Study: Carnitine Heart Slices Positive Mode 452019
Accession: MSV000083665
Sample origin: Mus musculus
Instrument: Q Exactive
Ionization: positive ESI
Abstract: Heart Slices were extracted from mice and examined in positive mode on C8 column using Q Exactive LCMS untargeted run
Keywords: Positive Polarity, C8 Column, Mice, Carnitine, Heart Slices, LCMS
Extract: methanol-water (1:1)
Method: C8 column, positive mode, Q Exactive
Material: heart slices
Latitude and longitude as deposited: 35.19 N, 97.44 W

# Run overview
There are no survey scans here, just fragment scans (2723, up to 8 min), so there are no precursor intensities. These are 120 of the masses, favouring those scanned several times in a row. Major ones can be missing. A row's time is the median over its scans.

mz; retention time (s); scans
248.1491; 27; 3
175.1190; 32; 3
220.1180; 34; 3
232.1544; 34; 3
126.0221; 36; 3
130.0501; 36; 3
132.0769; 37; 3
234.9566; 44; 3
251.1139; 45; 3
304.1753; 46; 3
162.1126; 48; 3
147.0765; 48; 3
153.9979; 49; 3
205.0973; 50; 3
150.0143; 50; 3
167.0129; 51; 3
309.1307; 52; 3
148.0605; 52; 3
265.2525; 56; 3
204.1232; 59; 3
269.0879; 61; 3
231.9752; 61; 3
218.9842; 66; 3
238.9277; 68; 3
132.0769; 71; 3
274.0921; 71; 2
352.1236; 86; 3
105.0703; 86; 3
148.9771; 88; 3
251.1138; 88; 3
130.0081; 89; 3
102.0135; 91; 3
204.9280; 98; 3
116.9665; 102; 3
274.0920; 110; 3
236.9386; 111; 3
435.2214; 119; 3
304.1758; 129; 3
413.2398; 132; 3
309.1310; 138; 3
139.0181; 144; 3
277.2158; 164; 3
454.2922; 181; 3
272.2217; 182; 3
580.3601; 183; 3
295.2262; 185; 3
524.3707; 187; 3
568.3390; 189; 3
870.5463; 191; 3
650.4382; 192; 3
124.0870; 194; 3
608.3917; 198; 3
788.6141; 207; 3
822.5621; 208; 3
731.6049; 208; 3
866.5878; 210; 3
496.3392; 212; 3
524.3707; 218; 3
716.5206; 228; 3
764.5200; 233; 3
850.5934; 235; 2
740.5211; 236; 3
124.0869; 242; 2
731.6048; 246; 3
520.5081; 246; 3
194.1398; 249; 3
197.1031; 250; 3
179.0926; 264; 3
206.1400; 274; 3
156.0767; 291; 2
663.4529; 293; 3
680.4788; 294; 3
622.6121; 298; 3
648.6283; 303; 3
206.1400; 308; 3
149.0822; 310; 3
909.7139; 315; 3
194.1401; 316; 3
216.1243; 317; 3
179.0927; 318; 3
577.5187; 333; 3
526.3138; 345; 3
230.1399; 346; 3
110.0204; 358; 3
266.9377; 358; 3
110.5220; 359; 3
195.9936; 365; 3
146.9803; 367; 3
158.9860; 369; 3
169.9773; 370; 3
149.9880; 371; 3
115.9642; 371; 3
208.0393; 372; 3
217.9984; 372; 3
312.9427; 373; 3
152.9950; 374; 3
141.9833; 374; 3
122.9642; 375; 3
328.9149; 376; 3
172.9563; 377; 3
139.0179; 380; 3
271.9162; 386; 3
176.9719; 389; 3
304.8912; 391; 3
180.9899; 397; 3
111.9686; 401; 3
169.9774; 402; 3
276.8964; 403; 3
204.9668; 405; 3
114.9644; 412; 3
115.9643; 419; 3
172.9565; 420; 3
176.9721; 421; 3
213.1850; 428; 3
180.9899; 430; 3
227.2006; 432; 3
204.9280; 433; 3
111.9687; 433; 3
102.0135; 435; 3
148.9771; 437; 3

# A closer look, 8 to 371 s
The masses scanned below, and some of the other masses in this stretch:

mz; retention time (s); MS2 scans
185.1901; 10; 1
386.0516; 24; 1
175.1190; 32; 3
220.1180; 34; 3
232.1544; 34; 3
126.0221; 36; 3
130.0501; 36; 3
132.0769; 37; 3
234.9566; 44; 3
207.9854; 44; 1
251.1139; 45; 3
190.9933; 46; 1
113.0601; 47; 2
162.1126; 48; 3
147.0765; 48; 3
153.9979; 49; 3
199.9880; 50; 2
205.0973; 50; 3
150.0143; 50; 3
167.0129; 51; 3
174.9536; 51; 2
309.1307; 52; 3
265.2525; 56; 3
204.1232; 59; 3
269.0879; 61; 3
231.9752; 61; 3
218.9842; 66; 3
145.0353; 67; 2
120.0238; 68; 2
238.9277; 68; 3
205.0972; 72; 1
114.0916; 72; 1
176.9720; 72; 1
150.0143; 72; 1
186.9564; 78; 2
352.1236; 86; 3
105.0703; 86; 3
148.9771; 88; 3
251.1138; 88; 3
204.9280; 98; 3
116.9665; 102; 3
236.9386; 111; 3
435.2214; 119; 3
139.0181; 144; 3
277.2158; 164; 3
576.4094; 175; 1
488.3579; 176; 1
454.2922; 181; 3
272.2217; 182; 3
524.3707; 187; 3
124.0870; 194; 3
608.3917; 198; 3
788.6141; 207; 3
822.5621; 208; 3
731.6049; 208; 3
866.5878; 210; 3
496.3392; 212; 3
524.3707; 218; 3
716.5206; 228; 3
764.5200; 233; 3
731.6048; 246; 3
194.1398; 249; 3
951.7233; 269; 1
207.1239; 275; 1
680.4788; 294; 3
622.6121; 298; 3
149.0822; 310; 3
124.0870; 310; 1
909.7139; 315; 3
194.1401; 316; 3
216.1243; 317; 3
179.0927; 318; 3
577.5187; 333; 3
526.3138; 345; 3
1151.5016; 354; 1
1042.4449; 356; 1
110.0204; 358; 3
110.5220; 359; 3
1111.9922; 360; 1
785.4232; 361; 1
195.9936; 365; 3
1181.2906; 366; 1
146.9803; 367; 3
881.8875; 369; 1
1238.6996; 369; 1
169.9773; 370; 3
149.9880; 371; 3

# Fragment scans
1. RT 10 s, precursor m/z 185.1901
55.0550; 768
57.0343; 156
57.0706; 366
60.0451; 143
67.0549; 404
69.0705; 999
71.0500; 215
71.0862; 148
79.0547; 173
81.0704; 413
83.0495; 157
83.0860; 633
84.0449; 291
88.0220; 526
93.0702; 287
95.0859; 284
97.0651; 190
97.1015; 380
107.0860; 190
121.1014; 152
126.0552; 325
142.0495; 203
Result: Fragments with one fitting formula: 97.1015 C7H13+, 83.0860 C6H11+, 71.0862 C5H11+, 71.0500 C4H7O+, 69.0705 C5H9+, 57.0706 C4H9+, 57.0343 C3H5O+, 55.0550 C4H7+.

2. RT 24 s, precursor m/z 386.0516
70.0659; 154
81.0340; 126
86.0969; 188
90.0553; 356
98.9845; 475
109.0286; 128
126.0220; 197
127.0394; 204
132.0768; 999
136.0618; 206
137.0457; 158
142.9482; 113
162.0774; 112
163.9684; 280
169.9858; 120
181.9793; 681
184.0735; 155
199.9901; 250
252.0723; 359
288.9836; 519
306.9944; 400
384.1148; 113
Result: Fragments with one fitting formula: 127.0394 C6H7O3+, 109.0286 C6H5O2+, 90.0553 C3H8NO2+, 86.0969 C5H12N+, 81.0340 C5H5O+, 70.0659 C4H8N+. Possible markers: 70.0659 (proline immonium).

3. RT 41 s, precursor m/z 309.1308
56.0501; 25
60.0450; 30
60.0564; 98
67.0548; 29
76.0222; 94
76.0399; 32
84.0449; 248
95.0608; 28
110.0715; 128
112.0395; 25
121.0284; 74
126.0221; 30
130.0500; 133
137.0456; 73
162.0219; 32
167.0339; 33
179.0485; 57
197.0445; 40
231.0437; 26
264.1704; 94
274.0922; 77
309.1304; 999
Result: The ion is C14H22NaO6+. Another ion of the same compound would help confirm this.

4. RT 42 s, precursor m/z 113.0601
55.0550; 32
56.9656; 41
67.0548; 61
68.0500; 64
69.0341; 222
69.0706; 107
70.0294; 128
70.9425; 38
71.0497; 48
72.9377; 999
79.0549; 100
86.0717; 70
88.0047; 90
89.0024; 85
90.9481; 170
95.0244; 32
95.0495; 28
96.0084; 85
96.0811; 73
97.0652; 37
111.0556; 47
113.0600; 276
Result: The ion is C6H9O2+. Possibly formed in the source.

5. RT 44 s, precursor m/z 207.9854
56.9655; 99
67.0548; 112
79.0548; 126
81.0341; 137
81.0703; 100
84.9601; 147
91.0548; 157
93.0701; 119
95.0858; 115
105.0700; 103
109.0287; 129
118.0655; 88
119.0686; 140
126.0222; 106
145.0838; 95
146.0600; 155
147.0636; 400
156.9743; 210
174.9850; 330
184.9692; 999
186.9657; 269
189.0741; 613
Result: Reads as inorganic or metal-containing ion. This scan alone may not settle the call. Estimated probability 0.78.

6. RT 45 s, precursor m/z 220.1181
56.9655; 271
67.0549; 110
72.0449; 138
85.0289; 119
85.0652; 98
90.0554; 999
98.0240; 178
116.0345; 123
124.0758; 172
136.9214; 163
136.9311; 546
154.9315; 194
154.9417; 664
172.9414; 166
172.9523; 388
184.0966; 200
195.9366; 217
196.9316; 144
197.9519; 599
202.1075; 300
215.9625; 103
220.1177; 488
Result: Likely pantothenic acid, CC(C)(CO)C(O)C(=O)NCCC(=O)O (C9H17NO5, [M+H]+). Some main peaks are unassigned, so the spectrum may be mixed.

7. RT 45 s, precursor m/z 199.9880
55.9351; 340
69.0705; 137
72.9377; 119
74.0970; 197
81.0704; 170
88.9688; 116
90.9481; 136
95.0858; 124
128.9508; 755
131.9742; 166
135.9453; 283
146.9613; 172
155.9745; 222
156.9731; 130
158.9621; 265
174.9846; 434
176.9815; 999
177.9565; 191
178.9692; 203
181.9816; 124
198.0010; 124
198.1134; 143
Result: Reads as inorganic or metal-containing ion. Estimated probability 0.80.

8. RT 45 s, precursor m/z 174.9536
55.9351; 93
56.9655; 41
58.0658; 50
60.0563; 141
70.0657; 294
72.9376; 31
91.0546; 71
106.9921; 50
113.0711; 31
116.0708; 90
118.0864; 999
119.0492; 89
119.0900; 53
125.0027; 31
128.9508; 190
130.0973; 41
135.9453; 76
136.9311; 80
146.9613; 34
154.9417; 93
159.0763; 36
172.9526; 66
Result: Reads as inorganic or metal-containing ion. This scan alone may not settle the call. Estimated probability 0.78.

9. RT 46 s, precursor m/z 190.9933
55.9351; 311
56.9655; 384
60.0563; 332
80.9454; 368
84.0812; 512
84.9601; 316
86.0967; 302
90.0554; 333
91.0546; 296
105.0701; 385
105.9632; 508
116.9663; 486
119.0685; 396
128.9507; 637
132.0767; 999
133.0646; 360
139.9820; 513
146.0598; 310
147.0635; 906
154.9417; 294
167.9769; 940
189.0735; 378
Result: Reads as inorganic or metal-containing ion. This scan alone may not settle the call. Estimated probability 0.78.

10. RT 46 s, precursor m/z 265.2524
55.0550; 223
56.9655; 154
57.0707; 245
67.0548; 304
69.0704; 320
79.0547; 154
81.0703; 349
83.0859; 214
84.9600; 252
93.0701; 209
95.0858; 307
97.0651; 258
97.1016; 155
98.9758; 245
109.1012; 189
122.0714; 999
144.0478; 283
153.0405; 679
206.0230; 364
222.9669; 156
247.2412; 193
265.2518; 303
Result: The ion is C18H33O+.

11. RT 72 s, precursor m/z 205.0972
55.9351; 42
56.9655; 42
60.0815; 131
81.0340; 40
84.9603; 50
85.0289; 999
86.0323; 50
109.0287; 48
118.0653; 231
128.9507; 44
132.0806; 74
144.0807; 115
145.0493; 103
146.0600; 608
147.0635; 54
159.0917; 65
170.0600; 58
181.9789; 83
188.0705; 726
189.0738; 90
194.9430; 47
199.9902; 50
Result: Likely Tryptophan, NC(Cc1c[nH]c2ccccc12)C(=O)O (C11H12N2O2, [M+H]+). Estimated probability 0.81. Likely class: Indoles and derivatives.
Ranked candidates for C11H12N2O2 [M+H]+: 81% Tryptophan, NC(Cc1c[nH]c2ccccc12)C(=O)O | 19% other
Annotated peaks: m/z 188.0705 C11H10NO2+ loss of NH3 | m/z 170.0600 C11H8NO+ loss of H2O + NH3 | m/z 159.0917 C10H11N2+ tryptophan immonium | m/z 146.0600 C9H8NO+ loss of C2H5NO | m/z 144.0807 C10H10N+ loss of CH3NO2 | m/z 132.0806 C9H10N+ loss of C2H3NO2 | m/z 118.0653 C8H8N+ loss of C3H5NO2 | m/z 109.0287 C6H5O2+ loss of C5H8N2 | m/z 85.0289 C4H5O2+ loss of C7H8N2 | m/z 81.0340 C5H5O+ loss of C6H8N2O

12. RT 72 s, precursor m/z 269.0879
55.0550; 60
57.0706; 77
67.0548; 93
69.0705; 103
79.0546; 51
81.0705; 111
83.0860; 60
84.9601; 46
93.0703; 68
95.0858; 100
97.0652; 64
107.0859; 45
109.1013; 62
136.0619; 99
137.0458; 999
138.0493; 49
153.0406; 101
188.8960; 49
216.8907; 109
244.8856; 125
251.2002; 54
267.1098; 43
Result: Tentatively Inosine, O=c1nc[nH]c2c1ncn2C1OC(CO)C(O)C1O or a related isomer (C10H12N4O5, [M+H]+). This scan alone may not settle the call. Estimated probability 0.53.
Ranked candidates for C10H12N4O5 [M+H]+: 35% Inosine, O=c1nc[nH]c2c1ncn2C1OC(CO)C(O)C1O | 16% Allopurinol riboside, OCC1OC(n2ncc3c(O)ncnc32)C(O)C1O | 49% other
Annotated peaks: m/z 153.0406 C5H5N4O2+ loss of C5H8O3 | m/z 137.0458 C5H5N4O+ loss of C5H8O4 | m/z 109.1013 C8H13+ loss of C2N4O5 | m/z 107.0859 C8H11+ loss of C2H2N4O5 | m/z 97.0652 C6H9O+ loss of C4H4N4O4 | m/z 95.0858 C7H11+ loss of C3H2N4O5 | m/z 93.0703 C7H9+ loss of C3H4N4O5 | m/z 83.0860 C6H11+ loss of C4H2N4O5 | m/z 81.0705 C6H9+ loss of C4H4N4O5 | m/z 79.0546 C6H7+ loss of C4H6N4O5 | m/z 69.0705 C5H9+ | m/z 67.0548 C5H7+ | m/z 57.0706 C4H9+ | m/z 55.0550 C4H7+

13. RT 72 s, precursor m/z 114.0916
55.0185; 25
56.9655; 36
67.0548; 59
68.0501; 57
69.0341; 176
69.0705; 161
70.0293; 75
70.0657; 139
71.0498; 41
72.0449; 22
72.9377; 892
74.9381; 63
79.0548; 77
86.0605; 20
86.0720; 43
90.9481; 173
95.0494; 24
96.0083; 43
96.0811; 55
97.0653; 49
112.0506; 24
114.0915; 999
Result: C6H12NO+; most likely C6H11NO as [M+H]+. No structure assigned.

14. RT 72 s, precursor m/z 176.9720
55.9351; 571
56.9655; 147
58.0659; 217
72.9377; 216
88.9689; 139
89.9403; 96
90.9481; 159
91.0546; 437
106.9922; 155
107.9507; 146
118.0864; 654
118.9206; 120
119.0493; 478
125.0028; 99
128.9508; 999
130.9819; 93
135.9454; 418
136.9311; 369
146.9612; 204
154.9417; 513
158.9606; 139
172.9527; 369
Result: Reads as iron adduct ion (FeC4H6N2ONa+). Estimated probability 0.87.

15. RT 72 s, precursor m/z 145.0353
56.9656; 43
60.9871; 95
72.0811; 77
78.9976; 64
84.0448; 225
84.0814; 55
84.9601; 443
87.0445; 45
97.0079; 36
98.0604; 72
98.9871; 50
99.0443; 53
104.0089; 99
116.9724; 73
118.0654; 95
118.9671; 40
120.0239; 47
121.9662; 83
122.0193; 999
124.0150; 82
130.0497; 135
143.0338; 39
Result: Fragments with one fitting formula: 99.0443 C5H7O2+.

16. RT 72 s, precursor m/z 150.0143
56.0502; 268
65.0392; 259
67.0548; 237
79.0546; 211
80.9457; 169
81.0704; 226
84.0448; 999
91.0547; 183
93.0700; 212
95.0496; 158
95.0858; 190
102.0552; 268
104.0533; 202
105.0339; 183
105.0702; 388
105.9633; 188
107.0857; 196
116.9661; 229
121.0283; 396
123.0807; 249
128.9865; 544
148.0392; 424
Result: Not annotated.

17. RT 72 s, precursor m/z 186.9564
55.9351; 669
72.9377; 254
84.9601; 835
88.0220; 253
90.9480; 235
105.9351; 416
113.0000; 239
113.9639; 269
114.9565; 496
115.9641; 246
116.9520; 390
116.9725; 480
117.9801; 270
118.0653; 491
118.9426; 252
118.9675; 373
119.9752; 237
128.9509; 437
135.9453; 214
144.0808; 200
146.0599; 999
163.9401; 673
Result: Reads as inorganic or metal-containing ion. Estimated probability 0.80.

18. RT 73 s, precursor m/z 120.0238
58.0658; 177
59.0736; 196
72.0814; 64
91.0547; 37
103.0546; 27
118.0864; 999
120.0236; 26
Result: Not annotated.

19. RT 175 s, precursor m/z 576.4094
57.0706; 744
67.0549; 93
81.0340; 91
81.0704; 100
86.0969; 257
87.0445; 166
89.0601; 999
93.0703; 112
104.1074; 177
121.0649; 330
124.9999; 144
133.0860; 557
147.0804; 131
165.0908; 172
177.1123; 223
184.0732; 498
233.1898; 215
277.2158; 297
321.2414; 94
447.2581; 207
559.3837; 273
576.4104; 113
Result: The ion is best explained as C30H58NO9+.
Annotated peaks: m/z 576.4104 C30H58NO9+ (precursor) | m/z 559.3837 C30H55O9+ loss of NH3 | m/z 447.2581 C22H39O9+ loss of C8H19N | m/z 277.2158 C18H29O2+ | m/z 233.1898 C16H25O+ | m/z 177.1123 C8H17O4+ | m/z 165.0908 C10H13O2+ | m/z 147.0804 C10H11O+ | m/z 133.0860 C6H13O3+ | m/z 121.0649 C8H9O+ | m/z 93.0703 C7H9+ | m/z 89.0601 C4H9O2+ | m/z 87.0445 C4H7O2+ | m/z 81.0704 C6H9+ | m/z 81.0340 C5H5O+ | m/z 67.0549 C5H7+ | m/z 57.0706 C4H9+

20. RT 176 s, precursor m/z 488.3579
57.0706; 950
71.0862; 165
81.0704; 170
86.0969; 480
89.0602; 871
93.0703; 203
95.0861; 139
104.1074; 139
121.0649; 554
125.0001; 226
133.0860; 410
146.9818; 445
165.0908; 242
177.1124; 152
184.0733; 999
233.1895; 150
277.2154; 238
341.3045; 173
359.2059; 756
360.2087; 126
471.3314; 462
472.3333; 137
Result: Fragments with one fitting formula: 121.0649 C8H9O+, 104.1074 C5H14NO+, 95.0861 C7H11+, 93.0703 C7H9+, 89.0602 C4H9O2+, 86.0969 C5H12N+, 81.0704 C6H9+, 71.0862 C5H11+, 57.0706 C4H9+. Possible markers: 89.0602 (polyethylene glycol unit).

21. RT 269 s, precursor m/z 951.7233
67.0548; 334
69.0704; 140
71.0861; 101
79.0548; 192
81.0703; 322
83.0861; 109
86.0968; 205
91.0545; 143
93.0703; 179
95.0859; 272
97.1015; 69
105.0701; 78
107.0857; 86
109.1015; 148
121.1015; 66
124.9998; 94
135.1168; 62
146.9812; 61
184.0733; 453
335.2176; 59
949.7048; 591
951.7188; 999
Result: Fragments with one fitting formula: 135.1168 C10H15+, 121.1015 C9H13+, 109.1015 C8H13+, 107.0857 C8H11+, 105.0701 C8H9+, 97.1015 C7H13+, 95.0859 C7H11+, 93.0703 C7H9+, 91.0545 C7H7+, 86.0968 C5H12N+, 83.0861 C6H11+, 81.0703 C6H9+, 79.0548 C6H7+, 71.0861 C5H11+, 69.0704 C5H9+, 67.0548 C5H7+. Possible markers: 91.0545 (benzyl or tropylium).

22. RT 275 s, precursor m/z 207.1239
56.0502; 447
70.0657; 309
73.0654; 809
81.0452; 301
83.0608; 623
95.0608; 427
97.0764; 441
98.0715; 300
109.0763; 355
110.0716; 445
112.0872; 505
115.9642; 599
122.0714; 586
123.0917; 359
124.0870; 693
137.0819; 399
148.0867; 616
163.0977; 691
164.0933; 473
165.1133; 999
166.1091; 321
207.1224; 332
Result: Best ion formula, uncertain: C10H15N4O+. This scan alone may not settle the call. Estimated probability 0.84.
Annotated peaks: m/z 207.1224 C10H15N4O+ (precursor) | m/z 165.1133 C8H13N4+ loss of C2H2O | m/z 163.0977 C8H11N4+ loss of C2H4O | m/z 148.0867 C8H10N3+ loss of C2H5NO | m/z 137.0819 C6H9N4+ loss of C4H6O | m/z 124.0870 C6H10N3+ loss of C4H5NO | m/z 123.0917 C7H11N2+ loss of C3H4N2O | m/z 122.0714 C6H8N3+ loss of C4H7NO | m/z 112.0872 C5H10N3+ loss of C5H5NO | m/z 110.0716 C5H8N3+ loss of C5H7NO | m/z 109.0763 C6H9N2+ loss of C4H6N2O | m/z 98.0715 C4H8N3+ loss of C6H7NO | m/z 97.0764 C5H9N2+ loss of C5H6N2O | m/z 95.0608 C5H7N2+ loss of C5H8N2O | m/z 83.0608 C4H7N2+ loss of C6H8N2O | m/z 81.0452 C4H5N2+ loss of C6H10N2O | m/z 73.0654 C4H9O+ loss of C6H6N4 | m/z 70.0657 C4H8N+ loss of C6H7N3O | m/z 56.0502 C3H6N+ loss of C7H9N3O

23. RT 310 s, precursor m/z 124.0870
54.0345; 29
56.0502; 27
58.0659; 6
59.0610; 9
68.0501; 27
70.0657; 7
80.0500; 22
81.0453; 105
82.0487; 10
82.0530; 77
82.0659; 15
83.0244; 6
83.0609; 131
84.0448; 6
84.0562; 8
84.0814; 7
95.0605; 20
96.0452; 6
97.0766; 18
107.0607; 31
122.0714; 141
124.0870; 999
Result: The ion is C6H10N3+. Estimated probability 0.98.
Annotated peaks: m/z 124.0870 C6H10N3+ (precursor) | m/z 107.0607 C6H7N2+ loss of NH3 | m/z 97.0766 C5H9N2+ loss of HCN | m/z 95.0605 C5H7N2+ loss of CH3N | m/z 84.0814 C5H10N+ loss of CN2 | m/z 84.0562 C3H6N3+ loss of C3H4 | m/z 83.0609 C4H7N2+ loss of C2H3N | m/z 82.0659 C5H8N+ loss of CH2N2 | m/z 81.0453 C4H5N2+ loss of C2H5N | m/z 80.0500 C5H6N+ loss of CH4N2 | m/z 70.0657 C4H8N+ loss of C2H2N2 | m/z 68.0501 C4H6N+ loss of C2H4N2 | m/z 59.0610 C2H7N2+ loss of C4H3N | m/z 58.0659 C3H8N+ loss of C3H2N2 | m/z 56.0502 C3H6N+ loss of C3H4N2 | m/z 54.0345 C3H4N+ loss of C3H6N2

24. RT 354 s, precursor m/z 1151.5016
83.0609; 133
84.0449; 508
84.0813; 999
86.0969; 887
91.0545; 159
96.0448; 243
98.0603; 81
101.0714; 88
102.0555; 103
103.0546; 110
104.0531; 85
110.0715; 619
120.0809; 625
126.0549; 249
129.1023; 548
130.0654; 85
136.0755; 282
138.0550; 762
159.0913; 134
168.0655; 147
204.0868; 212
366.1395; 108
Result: Fragments with one fitting formula: 130.0654 C9H8N+, 120.0809 C8H10N+, 110.0715 C5H8N3+, 103.0546 C8H7+, 102.0555 C4H8NO2+, 101.0714 C4H9N2O+, 98.0603 C5H8NO+, 96.0448 C5H6NO+, 91.0545 C7H7+, 86.0969 C5H12N+, 84.0813 C5H10N+, 84.0449 C4H6NO+, 83.0609 C4H7N2+. Possible markers: 120.0809 (phenylalanine immonium), 110.0715 (histidine immonium), 91.0545 (benzyl or tropylium).

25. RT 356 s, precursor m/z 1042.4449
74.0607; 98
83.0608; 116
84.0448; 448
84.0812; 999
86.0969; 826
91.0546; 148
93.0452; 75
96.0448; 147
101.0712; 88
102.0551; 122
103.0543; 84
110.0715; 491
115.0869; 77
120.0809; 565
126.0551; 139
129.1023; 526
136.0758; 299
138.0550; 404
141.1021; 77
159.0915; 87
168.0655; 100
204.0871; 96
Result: Fragments with one fitting formula: 159.0915 C10H11N2+, 126.0551 C6H8NO2+, 120.0809 C8H10N+, 115.0869 C5H11N2O+, 110.0715 C5H8N3+, 103.0543 C8H7+, 102.0551 C4H8NO2+, 101.0712 C4H9N2O+, 96.0448 C5H6NO+, 93.0452 C5H5N2+, 91.0546 C7H7+, 86.0969 C5H12N+, 84.0812 C5H10N+, 84.0448 C4H6NO+, 83.0608 C4H7N2+, 74.0607 C3H8NO+. Possible markers: 120.0809 (phenylalanine immonium), 110.0715 (histidine immonium), 86.0969 (leucine or isoleucine immonium).

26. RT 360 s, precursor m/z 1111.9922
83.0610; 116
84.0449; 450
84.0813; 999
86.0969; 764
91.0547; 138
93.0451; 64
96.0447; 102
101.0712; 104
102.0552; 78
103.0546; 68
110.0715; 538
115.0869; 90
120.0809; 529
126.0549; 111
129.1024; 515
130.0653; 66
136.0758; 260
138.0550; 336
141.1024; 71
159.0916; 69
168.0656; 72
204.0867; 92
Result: Fragments with one fitting formula: 159.0916 C10H11N2+, 130.0653 C9H8N+, 120.0809 C8H10N+, 115.0869 C5H11N2O+, 110.0715 C5H8N3+, 103.0546 C8H7+, 102.0552 C4H8NO2+, 101.0712 C4H9N2O+, 96.0447 C5H6NO+, 93.0451 C5H5N2+, 91.0547 C7H7+, 86.0969 C5H12N+, 84.0813 C5H10N+, 84.0449 C4H6NO+, 83.0610 C4H7N2+. Possible markers: 120.0809 (phenylalanine immonium), 110.0715 (histidine immonium), 84.0813 (lysine or pipecolate immonium).

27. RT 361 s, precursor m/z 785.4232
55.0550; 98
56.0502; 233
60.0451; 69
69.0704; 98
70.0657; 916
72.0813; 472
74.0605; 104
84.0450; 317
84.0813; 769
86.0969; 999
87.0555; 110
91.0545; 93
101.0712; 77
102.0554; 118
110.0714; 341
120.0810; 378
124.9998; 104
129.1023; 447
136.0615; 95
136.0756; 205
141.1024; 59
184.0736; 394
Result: Fragments with one fitting formula: 141.1024 C7H13N2O+, 120.0810 C8H10N+, 110.0714 C5H8N3+, 102.0554 C4H8NO2+, 101.0712 C4H9N2O+, 91.0545 C7H7+, 87.0555 C3H7N2O+, 86.0969 C5H12N+, 84.0813 C5H10N+, 84.0450 C4H6NO+, 74.0605 C3H8NO+, 72.0813 C4H10N+, 70.0657 C4H8N+, 69.0704 C5H9+, 60.0451 C2H6NO+, 56.0502 C3H6N+, 55.0550 C4H7+. Possible markers: 120.0810 (phenylalanine immonium), 110.0714 (histidine immonium), 84.0813 (lysine or pipecolate immonium).

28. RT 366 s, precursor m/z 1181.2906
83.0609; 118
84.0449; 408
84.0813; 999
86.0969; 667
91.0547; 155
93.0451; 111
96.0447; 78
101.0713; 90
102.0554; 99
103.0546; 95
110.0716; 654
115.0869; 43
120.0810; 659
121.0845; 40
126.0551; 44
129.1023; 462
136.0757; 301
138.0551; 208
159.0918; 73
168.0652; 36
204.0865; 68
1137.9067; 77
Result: Fragments with one fitting formula: 159.0918 C10H11N2+, 120.0810 C8H10N+, 110.0716 C5H8N3+, 103.0546 C8H7+, 102.0554 C4H8NO2+, 101.0713 C4H9N2O+, 96.0447 C5H6NO+, 93.0451 C5H5N2+, 91.0547 C7H7+, 86.0969 C5H12N+, 84.0813 C5H10N+, 84.0449 C4H6NO+, 83.0609 C4H7N2+. Possible markers: 120.0810 (phenylalanine immonium), 110.0716 (histidine immonium), 91.0547 (benzyl or tropylium).

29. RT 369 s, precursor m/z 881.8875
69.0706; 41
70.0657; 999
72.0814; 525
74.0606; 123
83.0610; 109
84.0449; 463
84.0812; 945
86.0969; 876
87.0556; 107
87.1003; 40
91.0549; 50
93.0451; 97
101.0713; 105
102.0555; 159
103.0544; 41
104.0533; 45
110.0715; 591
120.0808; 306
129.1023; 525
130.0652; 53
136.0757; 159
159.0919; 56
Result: Fragments with one fitting formula: 159.0919 C10H11N2+, 130.0652 C9H8N+, 120.0808 C8H10N+, 110.0715 C5H8N3+, 102.0555 C4H8NO2+, 101.0713 C4H9N2O+, 93.0451 C5H5N2+, 87.0556 C3H7N2O+, 86.0969 C5H12N+, 84.0812 C5H10N+, 84.0449 C4H6NO+, 83.0610 C4H7N2+, 74.0606 C3H8NO+, 72.0814 C4H10N+, 70.0657 C4H8N+. Possible markers: 120.0808 (phenylalanine immonium), 110.0715 (histidine immonium), 86.0969 (leucine or isoleucine immonium).

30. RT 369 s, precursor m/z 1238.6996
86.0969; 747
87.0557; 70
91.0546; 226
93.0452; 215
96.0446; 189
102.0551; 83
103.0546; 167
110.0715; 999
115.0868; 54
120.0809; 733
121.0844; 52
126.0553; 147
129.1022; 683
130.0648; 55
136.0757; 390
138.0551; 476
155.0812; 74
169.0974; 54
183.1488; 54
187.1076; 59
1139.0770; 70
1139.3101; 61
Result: Fragments with one fitting formula: 130.0648 C9H8N+, 126.0553 C6H8NO2+, 120.0809 C8H10N+, 115.0868 C5H11N2O+, 110.0715 C5H8N3+, 103.0546 C8H7+, 102.0551 C4H8NO2+, 96.0446 C5H6NO+, 93.0452 C5H5N2+, 91.0546 C7H7+, 87.0557 C3H7N2O+, 86.0969 C5H12N+. Possible markers: 120.0809 (phenylalanine immonium), 110.0715 (histidine immonium), 91.0546 (benzyl or tropylium).

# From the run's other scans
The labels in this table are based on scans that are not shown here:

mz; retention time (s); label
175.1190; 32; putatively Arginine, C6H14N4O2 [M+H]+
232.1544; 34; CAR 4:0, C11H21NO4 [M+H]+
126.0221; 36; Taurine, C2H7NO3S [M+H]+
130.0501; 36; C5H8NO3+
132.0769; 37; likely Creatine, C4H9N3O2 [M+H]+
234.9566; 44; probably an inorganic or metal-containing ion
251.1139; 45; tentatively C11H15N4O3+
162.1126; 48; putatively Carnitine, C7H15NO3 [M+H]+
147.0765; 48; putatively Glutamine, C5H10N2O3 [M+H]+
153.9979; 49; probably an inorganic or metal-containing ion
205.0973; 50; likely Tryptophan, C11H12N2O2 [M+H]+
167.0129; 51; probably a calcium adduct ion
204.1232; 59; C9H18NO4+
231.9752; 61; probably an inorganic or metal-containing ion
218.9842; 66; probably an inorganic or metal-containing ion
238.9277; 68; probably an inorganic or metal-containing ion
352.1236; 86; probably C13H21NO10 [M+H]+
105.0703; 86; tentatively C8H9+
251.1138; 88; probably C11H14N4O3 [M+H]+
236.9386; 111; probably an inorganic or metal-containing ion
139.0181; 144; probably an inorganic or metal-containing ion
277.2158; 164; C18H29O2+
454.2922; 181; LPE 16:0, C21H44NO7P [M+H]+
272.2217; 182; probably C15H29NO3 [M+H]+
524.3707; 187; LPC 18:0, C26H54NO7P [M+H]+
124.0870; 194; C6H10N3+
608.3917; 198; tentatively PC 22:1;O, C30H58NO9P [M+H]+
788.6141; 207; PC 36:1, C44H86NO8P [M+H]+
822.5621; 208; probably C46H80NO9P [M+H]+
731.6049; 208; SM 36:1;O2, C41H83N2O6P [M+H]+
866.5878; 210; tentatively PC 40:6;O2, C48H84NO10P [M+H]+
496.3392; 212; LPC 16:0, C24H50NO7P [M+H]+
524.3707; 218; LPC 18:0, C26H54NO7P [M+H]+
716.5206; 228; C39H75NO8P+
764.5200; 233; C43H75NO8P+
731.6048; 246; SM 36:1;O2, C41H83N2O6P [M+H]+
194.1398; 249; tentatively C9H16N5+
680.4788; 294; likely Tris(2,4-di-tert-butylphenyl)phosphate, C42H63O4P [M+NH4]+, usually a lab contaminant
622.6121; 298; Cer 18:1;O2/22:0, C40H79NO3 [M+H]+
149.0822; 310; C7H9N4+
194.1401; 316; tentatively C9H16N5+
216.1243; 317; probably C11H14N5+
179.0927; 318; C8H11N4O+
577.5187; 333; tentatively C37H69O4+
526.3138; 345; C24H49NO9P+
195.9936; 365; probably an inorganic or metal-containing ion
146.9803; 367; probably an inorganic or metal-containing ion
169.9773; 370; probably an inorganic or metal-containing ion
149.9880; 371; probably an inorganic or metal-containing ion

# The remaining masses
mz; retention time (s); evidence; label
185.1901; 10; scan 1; unassigned
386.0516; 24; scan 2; unassigned
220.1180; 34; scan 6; likely pantothenic acid, C9H17NO5 [M+H]+ (the spectrum may be mixed)
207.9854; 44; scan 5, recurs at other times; probably an inorganic or metal-containing ion (perhaps background, or a peak's tail)
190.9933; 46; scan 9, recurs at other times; probably an inorganic or metal-containing ion (perhaps background, or a peak's tail)
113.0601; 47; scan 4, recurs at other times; probably C6H9O2+ (perhaps background, or a peak's tail)
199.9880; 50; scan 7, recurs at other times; probably an inorganic or metal-containing ion (perhaps background, or a peak's tail)
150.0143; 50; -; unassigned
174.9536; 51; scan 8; probably an inorganic or metal-containing ion
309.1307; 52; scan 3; probably C14H22NaO6+
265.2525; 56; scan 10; probably C18H33O+
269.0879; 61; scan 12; tentatively Inosine or an isomer, C10H12N4O5 [M+H]+
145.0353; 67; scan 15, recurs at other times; unassigned (perhaps background, or a peak's tail)
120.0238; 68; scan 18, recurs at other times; unassigned (perhaps background, or a peak's tail)
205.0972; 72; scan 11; likely Tryptophan, C11H12N2O2 [M+H]+
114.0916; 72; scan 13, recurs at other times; probably C6H11NO [M+H]+ (perhaps background, or a peak's tail)
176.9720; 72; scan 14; probably an iron adduct ion
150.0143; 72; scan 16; unassigned
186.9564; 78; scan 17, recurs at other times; probably an inorganic or metal-containing ion (perhaps background, or a peak's tail)
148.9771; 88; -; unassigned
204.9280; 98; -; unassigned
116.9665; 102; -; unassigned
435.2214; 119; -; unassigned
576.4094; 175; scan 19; C30H58NO9+, in a PEG-type series, so probably a contaminant
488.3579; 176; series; probably a PEG-type polymer or detergent, one of a series 44.026 Da apart in neutral mass
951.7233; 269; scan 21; unassigned
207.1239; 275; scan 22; tentatively C10H15N4O+
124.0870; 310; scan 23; C6H10N3+
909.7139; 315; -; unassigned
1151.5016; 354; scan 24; unassigned
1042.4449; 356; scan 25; unassigned
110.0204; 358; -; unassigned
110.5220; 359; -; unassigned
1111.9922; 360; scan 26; unassigned
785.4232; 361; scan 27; unassigned
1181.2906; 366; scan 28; unassigned
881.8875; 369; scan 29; unassigned
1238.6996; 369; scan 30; unassigned